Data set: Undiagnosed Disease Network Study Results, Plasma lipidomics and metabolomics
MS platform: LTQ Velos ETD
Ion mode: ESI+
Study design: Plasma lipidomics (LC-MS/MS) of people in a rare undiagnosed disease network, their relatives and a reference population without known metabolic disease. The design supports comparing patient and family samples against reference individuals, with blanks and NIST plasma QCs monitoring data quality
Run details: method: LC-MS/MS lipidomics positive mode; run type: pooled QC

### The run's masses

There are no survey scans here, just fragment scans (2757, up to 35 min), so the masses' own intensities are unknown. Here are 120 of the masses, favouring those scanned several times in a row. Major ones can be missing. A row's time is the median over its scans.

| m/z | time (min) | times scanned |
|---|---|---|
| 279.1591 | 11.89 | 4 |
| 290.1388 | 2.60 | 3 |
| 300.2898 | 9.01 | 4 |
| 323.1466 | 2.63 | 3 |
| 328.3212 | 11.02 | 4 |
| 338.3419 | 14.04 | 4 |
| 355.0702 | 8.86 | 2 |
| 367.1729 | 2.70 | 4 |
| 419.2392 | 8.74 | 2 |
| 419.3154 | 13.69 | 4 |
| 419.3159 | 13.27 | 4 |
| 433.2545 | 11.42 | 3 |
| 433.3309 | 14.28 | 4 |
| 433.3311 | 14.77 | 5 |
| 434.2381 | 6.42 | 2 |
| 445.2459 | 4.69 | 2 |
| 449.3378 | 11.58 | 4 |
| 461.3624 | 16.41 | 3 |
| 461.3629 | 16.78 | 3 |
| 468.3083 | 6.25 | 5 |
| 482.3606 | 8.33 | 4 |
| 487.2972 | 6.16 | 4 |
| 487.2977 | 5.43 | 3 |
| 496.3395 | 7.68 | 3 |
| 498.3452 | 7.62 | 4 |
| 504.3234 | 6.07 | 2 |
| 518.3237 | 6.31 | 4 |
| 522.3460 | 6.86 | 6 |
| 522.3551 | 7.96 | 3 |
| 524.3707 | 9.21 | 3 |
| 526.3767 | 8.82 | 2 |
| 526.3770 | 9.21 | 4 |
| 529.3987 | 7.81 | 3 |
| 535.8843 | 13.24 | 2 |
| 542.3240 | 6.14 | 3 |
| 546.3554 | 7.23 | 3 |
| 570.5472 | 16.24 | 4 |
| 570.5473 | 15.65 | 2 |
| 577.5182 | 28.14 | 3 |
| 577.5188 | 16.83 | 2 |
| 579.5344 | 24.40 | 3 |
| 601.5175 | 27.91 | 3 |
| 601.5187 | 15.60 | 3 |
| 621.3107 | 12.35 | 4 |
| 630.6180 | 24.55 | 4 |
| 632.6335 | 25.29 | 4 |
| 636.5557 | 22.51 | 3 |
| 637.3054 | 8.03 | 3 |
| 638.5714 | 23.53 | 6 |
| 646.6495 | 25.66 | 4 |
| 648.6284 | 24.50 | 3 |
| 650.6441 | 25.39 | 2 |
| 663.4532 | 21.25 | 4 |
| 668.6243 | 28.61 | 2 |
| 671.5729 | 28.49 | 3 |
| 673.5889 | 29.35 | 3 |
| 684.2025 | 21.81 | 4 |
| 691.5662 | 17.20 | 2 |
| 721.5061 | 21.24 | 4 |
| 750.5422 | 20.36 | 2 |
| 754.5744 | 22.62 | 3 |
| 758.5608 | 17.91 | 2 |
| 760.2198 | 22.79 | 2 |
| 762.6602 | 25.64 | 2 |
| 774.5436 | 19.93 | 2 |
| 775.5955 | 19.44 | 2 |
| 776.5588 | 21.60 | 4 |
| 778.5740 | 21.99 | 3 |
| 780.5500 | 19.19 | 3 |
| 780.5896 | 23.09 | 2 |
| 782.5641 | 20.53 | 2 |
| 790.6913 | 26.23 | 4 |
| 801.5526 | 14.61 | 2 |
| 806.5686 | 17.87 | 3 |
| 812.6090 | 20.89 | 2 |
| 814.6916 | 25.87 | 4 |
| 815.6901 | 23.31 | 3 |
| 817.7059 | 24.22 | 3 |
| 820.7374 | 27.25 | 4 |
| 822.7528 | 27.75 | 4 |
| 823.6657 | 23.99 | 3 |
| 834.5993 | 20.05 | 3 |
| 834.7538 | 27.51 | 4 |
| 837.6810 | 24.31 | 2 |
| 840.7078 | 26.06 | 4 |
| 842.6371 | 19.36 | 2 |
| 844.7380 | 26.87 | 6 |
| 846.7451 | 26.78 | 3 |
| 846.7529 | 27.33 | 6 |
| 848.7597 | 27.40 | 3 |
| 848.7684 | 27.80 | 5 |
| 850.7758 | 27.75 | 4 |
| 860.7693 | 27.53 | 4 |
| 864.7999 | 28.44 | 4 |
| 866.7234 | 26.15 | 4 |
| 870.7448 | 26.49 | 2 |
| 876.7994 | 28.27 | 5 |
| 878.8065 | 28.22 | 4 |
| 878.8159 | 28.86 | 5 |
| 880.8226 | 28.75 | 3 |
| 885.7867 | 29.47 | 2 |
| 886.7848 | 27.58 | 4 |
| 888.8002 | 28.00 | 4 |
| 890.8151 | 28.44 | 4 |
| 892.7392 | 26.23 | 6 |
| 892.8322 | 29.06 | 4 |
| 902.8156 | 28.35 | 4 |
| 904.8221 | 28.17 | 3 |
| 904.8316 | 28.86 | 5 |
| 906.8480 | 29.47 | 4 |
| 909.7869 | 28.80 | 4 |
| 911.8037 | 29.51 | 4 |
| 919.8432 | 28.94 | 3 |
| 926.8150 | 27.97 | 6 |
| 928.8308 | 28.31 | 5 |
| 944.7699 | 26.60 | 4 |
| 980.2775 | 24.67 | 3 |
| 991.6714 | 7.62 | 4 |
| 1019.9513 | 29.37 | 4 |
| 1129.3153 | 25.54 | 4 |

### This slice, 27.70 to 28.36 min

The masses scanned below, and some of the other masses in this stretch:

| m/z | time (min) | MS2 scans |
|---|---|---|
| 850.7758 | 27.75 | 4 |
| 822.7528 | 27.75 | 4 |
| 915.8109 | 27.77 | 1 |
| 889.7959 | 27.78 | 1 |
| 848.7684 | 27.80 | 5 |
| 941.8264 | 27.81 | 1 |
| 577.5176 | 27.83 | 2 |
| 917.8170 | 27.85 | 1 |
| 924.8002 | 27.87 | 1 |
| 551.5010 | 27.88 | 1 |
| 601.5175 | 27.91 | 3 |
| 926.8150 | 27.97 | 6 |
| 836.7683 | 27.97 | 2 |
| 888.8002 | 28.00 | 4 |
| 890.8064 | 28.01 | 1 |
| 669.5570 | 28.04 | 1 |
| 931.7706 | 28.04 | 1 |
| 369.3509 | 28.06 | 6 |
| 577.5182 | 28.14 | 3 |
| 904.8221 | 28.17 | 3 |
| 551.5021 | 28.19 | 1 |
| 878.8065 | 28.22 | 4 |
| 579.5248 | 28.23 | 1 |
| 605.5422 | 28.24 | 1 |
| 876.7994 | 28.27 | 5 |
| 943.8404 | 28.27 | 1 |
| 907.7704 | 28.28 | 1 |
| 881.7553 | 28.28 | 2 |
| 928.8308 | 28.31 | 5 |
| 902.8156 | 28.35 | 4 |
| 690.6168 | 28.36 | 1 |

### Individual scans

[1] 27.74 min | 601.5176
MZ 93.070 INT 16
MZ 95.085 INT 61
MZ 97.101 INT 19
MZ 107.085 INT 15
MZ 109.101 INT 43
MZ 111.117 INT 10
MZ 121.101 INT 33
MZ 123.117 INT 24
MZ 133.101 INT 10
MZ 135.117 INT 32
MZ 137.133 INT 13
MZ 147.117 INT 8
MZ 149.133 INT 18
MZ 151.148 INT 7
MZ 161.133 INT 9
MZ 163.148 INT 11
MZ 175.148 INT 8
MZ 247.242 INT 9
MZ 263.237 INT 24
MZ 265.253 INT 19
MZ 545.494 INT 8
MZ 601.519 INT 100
Ion C39H69O4+, likely [M+H-H2O]+ of C39H70O5; structure open.
Fragment ions: 601.519 = precursor | 545.494 = C36H65O3+ (C3H4O lost) | 265.253 = C18H33O+ | 263.237 = C18H31O+ | 247.242 = C18H31+ | 175.148 = C13H19+ | 163.148 = C12H19+ | 161.133 = C12H17+ | 151.148 = C11H19+ | 149.133 = C11H17+ | 147.117 = C11H15+ | 137.133 = C10H17+ | 135.117 = C10H15+ | 133.101 = C10H13+ | 123.117 = C9H15+ | 121.101 = C9H13+ | 111.117 = C8H15+ | 109.101 = C8H13+ | 107.085 = C8H11+ | 97.101 = C7H13+ | 95.085 = C7H11+ | 93.070 = C7H9+

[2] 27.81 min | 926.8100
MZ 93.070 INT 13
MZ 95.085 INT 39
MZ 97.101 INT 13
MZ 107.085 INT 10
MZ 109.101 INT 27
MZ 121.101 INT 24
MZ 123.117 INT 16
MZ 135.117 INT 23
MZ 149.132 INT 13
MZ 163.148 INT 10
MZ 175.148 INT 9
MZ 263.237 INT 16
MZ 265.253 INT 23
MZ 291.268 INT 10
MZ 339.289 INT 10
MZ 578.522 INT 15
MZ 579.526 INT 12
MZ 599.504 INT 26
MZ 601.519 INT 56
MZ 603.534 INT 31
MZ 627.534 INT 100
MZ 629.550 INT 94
Tentative composition C59H106NO6+.

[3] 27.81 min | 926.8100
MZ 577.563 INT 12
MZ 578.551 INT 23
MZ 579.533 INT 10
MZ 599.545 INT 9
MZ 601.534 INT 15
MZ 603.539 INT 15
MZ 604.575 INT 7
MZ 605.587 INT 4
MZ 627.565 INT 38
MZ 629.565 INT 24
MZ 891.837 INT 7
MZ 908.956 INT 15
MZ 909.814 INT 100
Tentative composition C59H106NO6+. What was isolated is the M+2 isotope of that ion.

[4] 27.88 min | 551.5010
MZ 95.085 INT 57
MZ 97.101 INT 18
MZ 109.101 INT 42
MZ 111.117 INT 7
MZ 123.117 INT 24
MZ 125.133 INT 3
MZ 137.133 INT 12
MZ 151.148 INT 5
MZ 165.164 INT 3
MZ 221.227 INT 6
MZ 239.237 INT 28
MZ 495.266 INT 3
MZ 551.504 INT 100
The ion is C35H67O4+. Likely class: Glycerolipids.
Fragment ions: 551.504 = precursor | 239.237 = C16H31O+ | 221.227 = C16H29+ | 165.164 = C12H21+ | 151.148 = C11H19+ | 137.133 = C10H17+ | 125.133 = C9H17+ | 123.117 = C9H15+ | 111.117 = C8H15+ | 109.101 = C8H13+ | 97.101 = C7H13+ | 95.085 = C7H11+

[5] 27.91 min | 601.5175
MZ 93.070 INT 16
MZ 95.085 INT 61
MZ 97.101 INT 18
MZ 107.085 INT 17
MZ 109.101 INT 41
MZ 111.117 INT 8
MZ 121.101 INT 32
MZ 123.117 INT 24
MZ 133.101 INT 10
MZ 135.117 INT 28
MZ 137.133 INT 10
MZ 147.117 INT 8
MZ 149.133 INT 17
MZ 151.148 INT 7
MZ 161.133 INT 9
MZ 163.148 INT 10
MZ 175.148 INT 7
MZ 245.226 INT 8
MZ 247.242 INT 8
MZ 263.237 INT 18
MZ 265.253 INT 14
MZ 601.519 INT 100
Ion C39H69O4+, likely [M+H-H2O]+ of C39H70O5; structure open.
Fragment ions: 601.519 = precursor | 265.253 = C18H33O+ | 263.237 = C18H31O+ | 247.242 = C18H31+ | 245.226 = C18H29+ | 175.148 = C13H19+ | 163.148 = C12H19+ | 161.133 = C12H17+ | 151.148 = C11H19+ | 149.133 = C11H17+ | 147.117 = C11H15+ | 137.133 = C10H17+ | 135.117 = C10H15+ | 133.101 = C10H13+ | 123.117 = C9H15+ | 121.101 = C9H13+ | 111.117 = C8H15+ | 109.101 = C8H13+ | 107.085 = C8H11+ | 97.101 = C7H13+ | 95.085 = C7H11+ | 93.070 = C7H9+

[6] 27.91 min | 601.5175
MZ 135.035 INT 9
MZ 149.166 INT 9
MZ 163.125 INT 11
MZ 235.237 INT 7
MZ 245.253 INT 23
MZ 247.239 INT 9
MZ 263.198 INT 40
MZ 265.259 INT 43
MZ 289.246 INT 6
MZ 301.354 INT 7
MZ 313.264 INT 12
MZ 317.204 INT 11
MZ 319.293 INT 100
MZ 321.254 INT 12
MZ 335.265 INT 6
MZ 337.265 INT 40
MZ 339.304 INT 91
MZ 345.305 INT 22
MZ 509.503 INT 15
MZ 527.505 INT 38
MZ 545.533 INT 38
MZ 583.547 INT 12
Tentative composition C39H69O4+. This scan alone may not settle the call.

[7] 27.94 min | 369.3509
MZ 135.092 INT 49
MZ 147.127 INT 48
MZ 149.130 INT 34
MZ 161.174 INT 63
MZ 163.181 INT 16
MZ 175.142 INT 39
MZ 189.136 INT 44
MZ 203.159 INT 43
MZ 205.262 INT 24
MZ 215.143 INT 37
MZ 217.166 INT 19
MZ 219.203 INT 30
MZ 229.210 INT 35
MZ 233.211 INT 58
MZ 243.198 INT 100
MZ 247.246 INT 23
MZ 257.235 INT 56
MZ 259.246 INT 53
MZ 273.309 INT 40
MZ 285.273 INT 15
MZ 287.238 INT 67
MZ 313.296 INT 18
Tentative composition C27H45+. This scan alone may not settle the call. Some main peaks are unassigned, so the spectrum may be mixed.

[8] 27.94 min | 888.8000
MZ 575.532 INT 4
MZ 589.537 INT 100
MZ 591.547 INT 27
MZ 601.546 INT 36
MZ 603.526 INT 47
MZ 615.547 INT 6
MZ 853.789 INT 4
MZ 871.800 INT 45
Tentative composition C56H106NO6+. This scan alone may not settle the call.

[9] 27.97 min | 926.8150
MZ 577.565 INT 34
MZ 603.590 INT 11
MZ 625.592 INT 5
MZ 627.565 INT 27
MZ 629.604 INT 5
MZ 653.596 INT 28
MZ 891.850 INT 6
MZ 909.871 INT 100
Tentative composition C59H108NO6+. Some main peaks are unassigned, so the spectrum may be mixed.

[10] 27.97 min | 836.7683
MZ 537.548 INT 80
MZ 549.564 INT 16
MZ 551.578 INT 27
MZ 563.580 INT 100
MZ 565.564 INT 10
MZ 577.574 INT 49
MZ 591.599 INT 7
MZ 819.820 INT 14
Tentative composition C52H102NO6+. This scan alone may not settle the call.

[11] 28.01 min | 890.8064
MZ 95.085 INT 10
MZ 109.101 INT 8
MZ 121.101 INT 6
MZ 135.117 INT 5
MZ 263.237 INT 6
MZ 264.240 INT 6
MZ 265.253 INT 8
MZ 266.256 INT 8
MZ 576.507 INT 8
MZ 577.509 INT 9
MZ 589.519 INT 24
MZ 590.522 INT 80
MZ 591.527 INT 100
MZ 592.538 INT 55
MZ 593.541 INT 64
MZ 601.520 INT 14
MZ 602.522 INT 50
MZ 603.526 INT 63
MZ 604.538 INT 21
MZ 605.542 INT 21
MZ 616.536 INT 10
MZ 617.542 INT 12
Tentative composition C56H106NO6+. What was isolated is the M+2 isotope of that ion.

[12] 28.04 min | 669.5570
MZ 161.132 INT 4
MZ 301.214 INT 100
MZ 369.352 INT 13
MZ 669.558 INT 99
A weak lead: CE 18:3, C45H74O2, [M+Na]+.
Fragment ions: 669.558 = precursor | 369.352 = C27H45+ | 301.214 = C18H30NaO2+ | 161.132 = C12H17+

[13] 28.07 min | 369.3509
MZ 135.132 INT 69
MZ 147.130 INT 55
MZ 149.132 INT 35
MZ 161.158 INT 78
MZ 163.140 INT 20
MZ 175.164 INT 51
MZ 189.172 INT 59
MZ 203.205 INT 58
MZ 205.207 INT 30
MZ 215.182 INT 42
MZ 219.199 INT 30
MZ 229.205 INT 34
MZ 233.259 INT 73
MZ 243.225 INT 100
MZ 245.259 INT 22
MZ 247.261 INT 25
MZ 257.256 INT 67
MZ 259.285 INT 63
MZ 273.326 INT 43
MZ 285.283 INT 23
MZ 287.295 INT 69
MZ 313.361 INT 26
The ion is C27H45+. This scan alone may not settle the call. Some main peaks are unassigned, so the spectrum may be mixed.

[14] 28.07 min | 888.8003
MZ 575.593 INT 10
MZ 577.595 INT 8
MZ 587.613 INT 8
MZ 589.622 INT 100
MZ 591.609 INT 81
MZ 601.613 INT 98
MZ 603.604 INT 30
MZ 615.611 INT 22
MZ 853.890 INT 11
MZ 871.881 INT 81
Tentative composition C56H106NO6+.

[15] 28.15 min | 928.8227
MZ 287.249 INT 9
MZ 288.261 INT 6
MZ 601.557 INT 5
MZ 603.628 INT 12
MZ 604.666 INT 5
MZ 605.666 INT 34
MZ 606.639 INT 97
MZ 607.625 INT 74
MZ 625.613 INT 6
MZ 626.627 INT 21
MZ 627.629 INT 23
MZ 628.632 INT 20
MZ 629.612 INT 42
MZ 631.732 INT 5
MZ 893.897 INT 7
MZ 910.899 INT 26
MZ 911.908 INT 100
The ion is C59H108NO6+. What was isolated is the M+2 isotope of that ion.

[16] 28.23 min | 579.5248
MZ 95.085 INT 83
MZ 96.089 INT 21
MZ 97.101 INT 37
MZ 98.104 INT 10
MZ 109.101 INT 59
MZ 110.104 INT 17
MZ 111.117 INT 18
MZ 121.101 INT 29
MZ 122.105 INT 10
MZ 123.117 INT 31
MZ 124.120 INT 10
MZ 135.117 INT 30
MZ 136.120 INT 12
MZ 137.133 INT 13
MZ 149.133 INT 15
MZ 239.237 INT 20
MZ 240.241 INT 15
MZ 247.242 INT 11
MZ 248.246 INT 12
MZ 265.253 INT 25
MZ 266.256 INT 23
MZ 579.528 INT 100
Fragments with one fitting formula: 149.133 C11H17+, 137.133 C10H17+, 135.117 C10H15+, 123.117 C9H15+, 121.101 C9H13+, 111.117 C8H15+, 109.101 C8H13+, 97.101 C7H13+, 95.085 C7H11+. Formula candidates: C39H67N2O+ 0.19. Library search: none.

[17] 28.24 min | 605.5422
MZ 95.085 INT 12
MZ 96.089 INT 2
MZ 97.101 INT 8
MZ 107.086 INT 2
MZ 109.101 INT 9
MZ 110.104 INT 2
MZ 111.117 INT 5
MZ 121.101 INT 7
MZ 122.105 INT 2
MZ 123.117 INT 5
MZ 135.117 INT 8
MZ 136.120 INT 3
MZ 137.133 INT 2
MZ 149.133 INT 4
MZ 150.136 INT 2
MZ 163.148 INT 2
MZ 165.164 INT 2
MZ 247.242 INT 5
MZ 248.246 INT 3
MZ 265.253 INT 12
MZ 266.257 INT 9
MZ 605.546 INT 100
Fragments with one fitting formula: 165.164 C12H21+, 163.148 C12H19+, 149.133 C11H17+, 137.133 C10H17+, 135.117 C10H15+, 123.117 C9H15+, 121.101 C9H13+, 111.117 C8H15+, 109.101 C8H13+, 107.086 C8H11+, 97.101 C7H13+, 95.085 C7H11+. Formula candidates: C39H74O2P+ 0.79. The first would be C39H73O2P as [M+H]+. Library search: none.

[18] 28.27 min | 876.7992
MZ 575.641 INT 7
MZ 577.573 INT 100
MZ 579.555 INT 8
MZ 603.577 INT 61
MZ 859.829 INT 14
The ion is C55H106NO6+. This scan alone may not settle the call.

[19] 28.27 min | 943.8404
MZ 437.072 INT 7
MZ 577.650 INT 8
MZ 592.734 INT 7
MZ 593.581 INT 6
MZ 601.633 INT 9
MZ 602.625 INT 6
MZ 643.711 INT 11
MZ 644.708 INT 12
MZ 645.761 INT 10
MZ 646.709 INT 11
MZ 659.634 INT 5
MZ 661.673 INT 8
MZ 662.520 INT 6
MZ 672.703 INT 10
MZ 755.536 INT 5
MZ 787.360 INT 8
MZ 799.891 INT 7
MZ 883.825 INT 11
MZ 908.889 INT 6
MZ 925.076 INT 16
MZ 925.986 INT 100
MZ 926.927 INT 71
Tentative composition C59H111N2O6+. Another ion of the same compound would help confirm this.

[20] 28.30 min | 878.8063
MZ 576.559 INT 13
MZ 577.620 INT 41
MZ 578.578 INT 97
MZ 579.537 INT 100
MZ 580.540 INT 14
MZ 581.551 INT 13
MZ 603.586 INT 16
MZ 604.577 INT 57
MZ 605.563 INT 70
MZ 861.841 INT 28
Tentative composition C55H106NO6+. What was isolated is the M+2 isotope of that ion.

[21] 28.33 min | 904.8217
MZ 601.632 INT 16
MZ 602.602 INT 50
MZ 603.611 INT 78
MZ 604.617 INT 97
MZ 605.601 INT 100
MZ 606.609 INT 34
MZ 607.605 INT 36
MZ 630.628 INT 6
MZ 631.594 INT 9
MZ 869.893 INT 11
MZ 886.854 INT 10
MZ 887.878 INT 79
Tentative composition C57H108NO6+. What was isolated is the M+2 isotope of that ion.

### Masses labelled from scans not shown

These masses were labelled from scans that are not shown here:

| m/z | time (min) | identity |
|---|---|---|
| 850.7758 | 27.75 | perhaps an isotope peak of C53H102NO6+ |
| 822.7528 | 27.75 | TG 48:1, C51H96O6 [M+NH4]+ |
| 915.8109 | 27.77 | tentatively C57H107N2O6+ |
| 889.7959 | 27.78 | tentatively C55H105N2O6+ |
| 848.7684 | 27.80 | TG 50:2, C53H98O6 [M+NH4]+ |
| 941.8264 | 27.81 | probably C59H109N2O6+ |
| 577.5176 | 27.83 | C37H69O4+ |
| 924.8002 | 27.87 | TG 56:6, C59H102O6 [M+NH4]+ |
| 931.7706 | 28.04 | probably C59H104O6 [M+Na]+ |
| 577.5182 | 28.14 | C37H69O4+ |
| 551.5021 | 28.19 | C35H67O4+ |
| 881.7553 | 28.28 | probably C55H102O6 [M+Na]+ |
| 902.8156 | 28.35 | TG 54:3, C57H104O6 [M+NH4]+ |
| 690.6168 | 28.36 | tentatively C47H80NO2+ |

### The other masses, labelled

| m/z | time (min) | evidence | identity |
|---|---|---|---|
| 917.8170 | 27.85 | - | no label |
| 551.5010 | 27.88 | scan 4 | C35H67O4+ |
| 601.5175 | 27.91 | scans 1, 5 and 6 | probably C39H70O5 [M+H-H2O]+ |
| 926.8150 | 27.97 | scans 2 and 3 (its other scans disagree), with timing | probably [M+NH4]+ of the molecule that gives 931.7706 (C59H104O6) |
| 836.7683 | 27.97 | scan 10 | tentatively C52H102NO6+ |
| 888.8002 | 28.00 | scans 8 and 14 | tentatively C56H106NO6+ |
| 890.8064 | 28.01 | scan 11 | perhaps an isotope peak of C56H106NO6+ |
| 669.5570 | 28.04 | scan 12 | tentatively CE 18:3, C45H74O2 [M+Na]+ |
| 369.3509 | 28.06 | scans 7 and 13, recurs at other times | tentatively C27H45+ (the spectrum may be mixed) (perhaps background, or a peak's tail) |
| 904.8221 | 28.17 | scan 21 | perhaps an isotope peak of C57H108NO6+ |
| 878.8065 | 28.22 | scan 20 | perhaps an isotope peak of C55H106NO6+ |
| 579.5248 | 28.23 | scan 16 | no label |
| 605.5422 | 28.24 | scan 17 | no label |
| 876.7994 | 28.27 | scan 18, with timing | probably [M+NH4]+ of the molecule that gives 881.7553 (C55H102O6) |
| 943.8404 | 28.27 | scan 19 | tentatively C59H111N2O6+ |
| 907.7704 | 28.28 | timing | probably [M+Na]+ of the molecule that gives 902.8156 (TG 54:3) |
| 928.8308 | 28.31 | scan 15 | perhaps an isotope peak of C59H108NO6+ |

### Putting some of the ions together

- At 28.04 min, 2 masses probably come from one molecule, C59H104O6: 931.7706 [M+Na]+ and 926.8150 [M+NH4]+.
- At 28.28 min, 2 masses probably come from one molecule, C55H102O6: 881.7553 [M+Na]+ and 876.7994 [M+NH4]+.
- At 28.35 min, 2 masses probably come from one molecule, TG 54:3 (C57H104O6): 902.8156 [M+NH4]+ and 907.7704 [M+Na]+.